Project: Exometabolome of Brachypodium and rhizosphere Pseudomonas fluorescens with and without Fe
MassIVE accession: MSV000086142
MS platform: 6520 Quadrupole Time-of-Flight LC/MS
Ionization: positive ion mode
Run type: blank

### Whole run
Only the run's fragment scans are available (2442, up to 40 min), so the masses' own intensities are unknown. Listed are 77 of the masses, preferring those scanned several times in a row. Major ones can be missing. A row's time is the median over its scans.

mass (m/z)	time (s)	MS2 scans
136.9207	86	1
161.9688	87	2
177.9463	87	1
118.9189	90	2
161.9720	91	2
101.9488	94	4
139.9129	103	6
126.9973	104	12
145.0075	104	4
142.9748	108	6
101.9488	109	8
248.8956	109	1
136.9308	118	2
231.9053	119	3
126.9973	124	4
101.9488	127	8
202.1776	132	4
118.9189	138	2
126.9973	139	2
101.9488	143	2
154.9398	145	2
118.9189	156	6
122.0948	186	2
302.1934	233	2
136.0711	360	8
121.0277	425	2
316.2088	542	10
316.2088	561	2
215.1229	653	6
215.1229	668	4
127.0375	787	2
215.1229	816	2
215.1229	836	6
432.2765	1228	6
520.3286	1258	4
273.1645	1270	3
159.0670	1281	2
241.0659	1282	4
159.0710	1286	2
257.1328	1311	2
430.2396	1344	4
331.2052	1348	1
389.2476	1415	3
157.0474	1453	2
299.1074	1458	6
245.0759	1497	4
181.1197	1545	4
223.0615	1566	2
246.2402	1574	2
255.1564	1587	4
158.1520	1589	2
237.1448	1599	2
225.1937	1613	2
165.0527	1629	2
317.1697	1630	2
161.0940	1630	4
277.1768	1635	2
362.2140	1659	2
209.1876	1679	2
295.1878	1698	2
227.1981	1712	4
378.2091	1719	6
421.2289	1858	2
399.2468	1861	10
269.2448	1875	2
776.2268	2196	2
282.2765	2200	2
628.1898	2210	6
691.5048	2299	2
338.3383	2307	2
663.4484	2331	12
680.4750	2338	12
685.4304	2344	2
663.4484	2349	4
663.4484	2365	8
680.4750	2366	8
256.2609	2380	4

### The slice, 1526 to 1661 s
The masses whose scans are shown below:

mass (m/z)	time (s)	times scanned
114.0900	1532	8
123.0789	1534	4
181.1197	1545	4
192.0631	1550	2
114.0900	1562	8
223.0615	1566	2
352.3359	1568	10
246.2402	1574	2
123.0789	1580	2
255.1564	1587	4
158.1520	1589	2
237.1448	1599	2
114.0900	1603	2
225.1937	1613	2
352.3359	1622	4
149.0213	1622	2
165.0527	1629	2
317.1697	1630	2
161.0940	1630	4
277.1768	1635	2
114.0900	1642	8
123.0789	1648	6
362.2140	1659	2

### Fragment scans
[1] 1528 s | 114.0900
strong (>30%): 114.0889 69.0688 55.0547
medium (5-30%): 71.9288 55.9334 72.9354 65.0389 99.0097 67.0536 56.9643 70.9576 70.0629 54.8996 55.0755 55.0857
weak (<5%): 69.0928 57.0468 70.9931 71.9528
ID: Ion formula C6H12NO+; adduct and structure open. (p = 0.91).
Peak formulas, by exact mass:
m/z 55.0547 C4H7+ loss of C2H5NO
m/z 65.0389 C5H5+
m/z 67.0536 C5H7+ loss of CH5NO
m/z 69.0688 C5H9+ loss of CH3NO

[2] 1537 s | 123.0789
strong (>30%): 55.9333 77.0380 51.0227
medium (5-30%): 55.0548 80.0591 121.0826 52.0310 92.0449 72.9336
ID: Likely formula C8H10O ([M+H]+, ion C8H11O+). Some main peaks are unassigned, so the spectrum may be mixed.

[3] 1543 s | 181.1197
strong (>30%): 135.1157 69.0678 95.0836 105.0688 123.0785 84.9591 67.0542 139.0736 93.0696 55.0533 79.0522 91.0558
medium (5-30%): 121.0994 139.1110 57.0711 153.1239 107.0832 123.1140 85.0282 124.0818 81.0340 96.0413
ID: Likely formula C11H16O2 ([M+H]+, ion C11H17O2+). This scan alone may not settle the call. (p = 0.79).
Peak formulas, by exact mass:
m/z 55.0533 C4H7+ loss of C7H10O2
m/z 67.0542 C5H7+ loss of C6H10O2
m/z 85.0282 C4H5O2+ loss of C7H12
m/z 93.0696 C7H9+ loss of C4H8O2
m/z 95.0836 C7H11+ loss of C4H6O2
m/z 105.0688 C8H9+ loss of C3H8O2
m/z 121.0994 C9H13+ loss of C2H4O2
m/z 123.0785 C8H11O+ loss of C3H6O
m/z 135.1157 C10H15+ loss of CH2O2
m/z 139.0736 C8H11O2+ loss of C3H6
m/z 139.1110 C9H15O+ loss of C2H2O

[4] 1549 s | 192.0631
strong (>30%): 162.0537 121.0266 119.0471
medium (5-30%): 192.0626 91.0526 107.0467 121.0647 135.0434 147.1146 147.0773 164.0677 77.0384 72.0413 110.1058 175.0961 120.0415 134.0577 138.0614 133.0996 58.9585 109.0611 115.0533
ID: Best ion formula, uncertain: C10H10NO3+. This scan alone may not settle the call. (p = 0.69).
Peak formulas, by exact mass:
m/z 77.0384 C6H5+ loss of C4H5NO3
m/z 91.0526 C7H7+ loss of C3H3NO3
m/z 115.0533 C9H7+ loss of CH3NO3
m/z 121.0266 C7H5O2+ loss of C3H5NO
m/z 121.0647 C8H9O+ loss of C2HNO2
m/z 135.0434 C8H7O2+ loss of C2H3NO
m/z 162.0537 C9H8NO2+ loss of CH2O
m/z 192.0626 C10H10NO3+ (precursor)

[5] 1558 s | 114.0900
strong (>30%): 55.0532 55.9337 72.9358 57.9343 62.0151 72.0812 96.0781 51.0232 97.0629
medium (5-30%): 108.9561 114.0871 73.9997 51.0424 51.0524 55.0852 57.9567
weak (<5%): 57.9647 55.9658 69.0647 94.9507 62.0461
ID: Best ion formula, uncertain: C6H12NO+.

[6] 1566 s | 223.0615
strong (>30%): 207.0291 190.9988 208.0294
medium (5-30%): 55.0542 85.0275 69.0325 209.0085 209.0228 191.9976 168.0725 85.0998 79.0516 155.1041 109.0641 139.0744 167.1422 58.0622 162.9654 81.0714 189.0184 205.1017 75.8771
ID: By mass alone: 85.0998 C6H13+, 85.0275 C4H5O2+, 55.0542 C4H7+.

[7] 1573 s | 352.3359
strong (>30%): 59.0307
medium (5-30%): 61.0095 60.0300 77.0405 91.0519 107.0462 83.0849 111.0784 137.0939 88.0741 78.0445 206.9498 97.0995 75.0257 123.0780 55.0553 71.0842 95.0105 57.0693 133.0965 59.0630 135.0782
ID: By mass alone: 97.0995 C7H13+, 88.0741 C4H10NO+, 83.0849 C6H11+, 71.0842 C5H11+, 57.0693 C4H9+.

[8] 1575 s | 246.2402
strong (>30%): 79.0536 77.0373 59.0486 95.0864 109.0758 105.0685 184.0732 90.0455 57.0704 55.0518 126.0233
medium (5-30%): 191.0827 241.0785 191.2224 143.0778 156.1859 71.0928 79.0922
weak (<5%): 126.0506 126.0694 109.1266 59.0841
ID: Not annotated.

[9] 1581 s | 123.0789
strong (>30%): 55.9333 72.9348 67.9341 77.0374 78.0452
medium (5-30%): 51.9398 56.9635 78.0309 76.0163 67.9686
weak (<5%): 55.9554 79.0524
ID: Best ion formula, uncertain: C8H11O+. This scan alone may not settle the call. Some main peaks are unassigned, so the spectrum may be mixed.

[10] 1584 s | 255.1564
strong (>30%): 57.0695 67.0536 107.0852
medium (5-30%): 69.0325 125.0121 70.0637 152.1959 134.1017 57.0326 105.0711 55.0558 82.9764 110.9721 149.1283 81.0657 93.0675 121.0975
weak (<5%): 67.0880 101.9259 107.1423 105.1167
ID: By mass alone: 70.0637 C4H8N+, 57.0695 C4H9+, 57.0326 C3H5O+. Often a marker: 70.0637 (proline immonium); isomers are possible.

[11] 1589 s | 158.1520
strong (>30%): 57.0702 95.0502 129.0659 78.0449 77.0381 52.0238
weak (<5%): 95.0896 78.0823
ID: Best ion formula, uncertain: C9H20NO+. This scan alone may not settle the call. Some main peaks are unassigned, so the spectrum may be mixed.

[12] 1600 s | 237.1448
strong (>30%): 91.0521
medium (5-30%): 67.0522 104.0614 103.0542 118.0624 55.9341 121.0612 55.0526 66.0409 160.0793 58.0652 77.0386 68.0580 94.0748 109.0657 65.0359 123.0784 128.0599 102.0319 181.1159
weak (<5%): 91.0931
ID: By mass alone: 58.0652 C3H8N+.

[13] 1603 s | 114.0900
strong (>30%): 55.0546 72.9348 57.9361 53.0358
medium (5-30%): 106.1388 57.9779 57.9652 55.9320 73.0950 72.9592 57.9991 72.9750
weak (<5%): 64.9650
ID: Likely inorganic or metal-containing ion. (p = 0.80)

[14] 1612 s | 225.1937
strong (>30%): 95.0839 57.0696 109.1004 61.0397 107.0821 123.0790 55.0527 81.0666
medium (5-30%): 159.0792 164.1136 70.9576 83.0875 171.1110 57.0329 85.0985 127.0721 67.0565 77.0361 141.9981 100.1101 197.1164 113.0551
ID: Best ion formula, uncertain: C13H25N2O+. (p = 0.85).
Peak formulas, by exact mass:
m/z 55.0527 C4H7+ loss of C9H18N2O
m/z 57.0329 C3H5O+ loss of C10H20N2
m/z 57.0696 C4H9+ loss of C9H16N2O
m/z 95.0839 C7H11+ loss of C6H14N2O
m/z 109.1004 C8H13+ loss of C5H12N2O
m/z 123.0790 C8H11O+ loss of C5H14N2

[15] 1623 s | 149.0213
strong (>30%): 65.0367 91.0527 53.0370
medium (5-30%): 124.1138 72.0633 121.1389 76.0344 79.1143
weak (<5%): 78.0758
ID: Best ion formula, uncertain: C8H5O3+. This scan alone may not settle the call. Some main peaks are unassigned, so the spectrum may be mixed.

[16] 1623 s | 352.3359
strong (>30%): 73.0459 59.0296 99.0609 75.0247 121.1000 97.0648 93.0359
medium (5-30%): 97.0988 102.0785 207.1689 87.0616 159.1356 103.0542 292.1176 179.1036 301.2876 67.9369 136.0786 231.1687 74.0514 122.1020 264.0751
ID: By mass alone: 121.1000 C9H13+, 103.0542 C8H7+, 97.0648 C6H9O+.

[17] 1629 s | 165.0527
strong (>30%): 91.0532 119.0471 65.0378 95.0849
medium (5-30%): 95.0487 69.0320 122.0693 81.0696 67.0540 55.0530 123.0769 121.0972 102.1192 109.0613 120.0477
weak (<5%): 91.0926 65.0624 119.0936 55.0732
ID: Ion formula C9H9O3+; adduct and structure open. (p = 0.99).
Peak formulas, by exact mass:
m/z 65.0378 C5H5+ loss of C4H4O3
m/z 67.0540 C5H7+ loss of C4H2O3
m/z 69.0320 C4H5O+ loss of C5H4O2
m/z 81.0696 C6H9+ loss of C3O3
m/z 91.0532 C7H7+ loss of C2H2O3
m/z 95.0487 C6H7O+ loss of C3H2O2
m/z 119.0471 C8H7O+ loss of CH2O2

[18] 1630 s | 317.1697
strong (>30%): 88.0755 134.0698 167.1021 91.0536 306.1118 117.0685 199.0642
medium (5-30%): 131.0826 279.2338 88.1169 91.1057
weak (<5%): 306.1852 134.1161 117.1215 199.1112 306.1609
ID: Best ion formula, uncertain: C17H26NaO4+. This scan alone may not settle the call. (p = 0.79).
Structure candidates for C17H26O4 [M+Na]+, most likely first:
Embelin, CCCCCCCCCCCC1=C(O)C(=O)C=C(O)C1=O (23%)
other (77%)
Peak formulas, by exact mass:
m/z 91.0536 C7H7+
m/z 117.0685 C9H9+
m/z 167.1021 C8H16NaO2+ loss of C9H10O2

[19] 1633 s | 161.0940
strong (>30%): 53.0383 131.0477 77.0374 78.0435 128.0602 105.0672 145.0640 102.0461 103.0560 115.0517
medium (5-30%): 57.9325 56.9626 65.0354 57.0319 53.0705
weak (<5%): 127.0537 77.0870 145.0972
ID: Best ion formula, uncertain: C11H13O+. (p = 0.70).
Peak formulas, by exact mass:
m/z 53.0383 C4H5+ loss of C7H8O
m/z 57.0319 C3H5O+ loss of C8H8
m/z 77.0374 C6H5+ loss of C5H8O
m/z 102.0461 C8H6+•
m/z 127.0537 C10H7+
m/z 128.0602 C10H8+•
m/z 131.0477 C9H7O+ loss of C2H6
m/z 145.0640 C10H9O+ loss of CH4

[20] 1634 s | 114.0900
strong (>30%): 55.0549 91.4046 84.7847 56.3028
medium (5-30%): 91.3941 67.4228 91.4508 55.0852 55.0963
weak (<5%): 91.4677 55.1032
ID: Ion formula C6H12NO+; adduct and structure open. This scan alone may not settle the call. Some main peaks are unassigned, so the spectrum may be mixed.

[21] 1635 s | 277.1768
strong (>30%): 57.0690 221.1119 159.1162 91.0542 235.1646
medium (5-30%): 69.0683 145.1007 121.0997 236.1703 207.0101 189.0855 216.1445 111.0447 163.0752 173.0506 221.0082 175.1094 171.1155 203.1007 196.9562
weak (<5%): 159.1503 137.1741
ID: Best ion formula, uncertain: C17H25O3+. This scan alone may not settle the call. (p = 0.85).
Structure candidates for C17H24O3 [M+H]+, most likely first:
Panaquinquecol 2, C=CC(O)C#CC#CC(O)C1OC1CCCCCCC (8%)
heptadeca-1,10-dien-4,6-diyne-3,8,9-triol, C=CC(O)C#CC#CC(O)C(O)C=CCCCCCC (4%)
other (88%)
Peak formulas, by exact mass:
m/z 57.0690 C4H9+
m/z 69.0683 C5H9+
m/z 91.0542 C7H7+ loss of C10H18O3
m/z 121.0997 C9H13+ loss of C8H12O3
m/z 145.1007 C11H13+ loss of C6H12O3
m/z 159.1162 C12H15+ loss of C5H10O3
m/z 171.1155 C13H15+ loss of C4H10O3
m/z 175.1094 C12H15O+ loss of C5H10O2

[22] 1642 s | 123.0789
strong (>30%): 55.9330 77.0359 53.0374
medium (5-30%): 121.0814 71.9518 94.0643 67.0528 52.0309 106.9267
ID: Best ion formula, uncertain: C8H11O+. This scan alone may not settle the call. Some main peaks are unassigned, so the spectrum may be mixed.

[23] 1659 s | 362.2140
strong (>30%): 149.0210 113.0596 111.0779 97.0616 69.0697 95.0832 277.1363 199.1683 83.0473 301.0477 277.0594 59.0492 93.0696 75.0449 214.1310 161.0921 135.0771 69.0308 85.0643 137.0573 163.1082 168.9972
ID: Best ion formula, uncertain: C17H32NO7+. This spectrum alone may not be enough to confirm it. Some main peaks are unassigned, so the spectrum may be mixed.

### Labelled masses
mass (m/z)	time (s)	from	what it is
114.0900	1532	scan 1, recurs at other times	C6H12NO+ (perhaps background, or a peak's tail)
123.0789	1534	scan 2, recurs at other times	probably C8H10O [M+H]+ (the spectrum may be mixed) (perhaps background, or a peak's tail)
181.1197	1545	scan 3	probably C11H16O2 [M+H]+
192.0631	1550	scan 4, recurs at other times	tentatively C10H10NO3+ (perhaps background, or a peak's tail)
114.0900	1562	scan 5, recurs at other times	tentatively C6H12NO+ (perhaps background, or a peak's tail)
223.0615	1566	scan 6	unassigned
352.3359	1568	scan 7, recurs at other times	unassigned (perhaps background, or a peak's tail)
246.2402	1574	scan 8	unassigned
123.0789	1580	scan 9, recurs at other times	tentatively C8H11O+ (the spectrum may be mixed) (perhaps background, or a peak's tail)
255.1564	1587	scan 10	unassigned
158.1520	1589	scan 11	tentatively C9H20NO+ (the spectrum may be mixed)
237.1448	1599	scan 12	unassigned
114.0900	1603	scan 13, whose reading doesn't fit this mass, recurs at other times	unassigned (perhaps background, or a peak's tail)
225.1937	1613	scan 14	tentatively C13H25N2O+
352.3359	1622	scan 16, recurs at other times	unassigned (perhaps background, or a peak's tail)
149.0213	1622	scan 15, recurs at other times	tentatively C8H5O3+ (the spectrum may be mixed) (perhaps background, or a peak's tail)
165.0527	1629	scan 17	C9H9O3+
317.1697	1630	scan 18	tentatively C17H26NaO4+
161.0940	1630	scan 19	tentatively C11H13O+
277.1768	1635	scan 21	tentatively C17H25O3+
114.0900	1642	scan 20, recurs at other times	probably C6H12NO+ (the spectrum may be mixed) (perhaps background, or a peak's tail)
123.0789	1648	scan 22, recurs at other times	tentatively C8H11O+ (the spectrum may be mixed) (perhaps background, or a peak's tail)
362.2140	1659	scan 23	tentatively C17H32NO7+ (the spectrum may be mixed)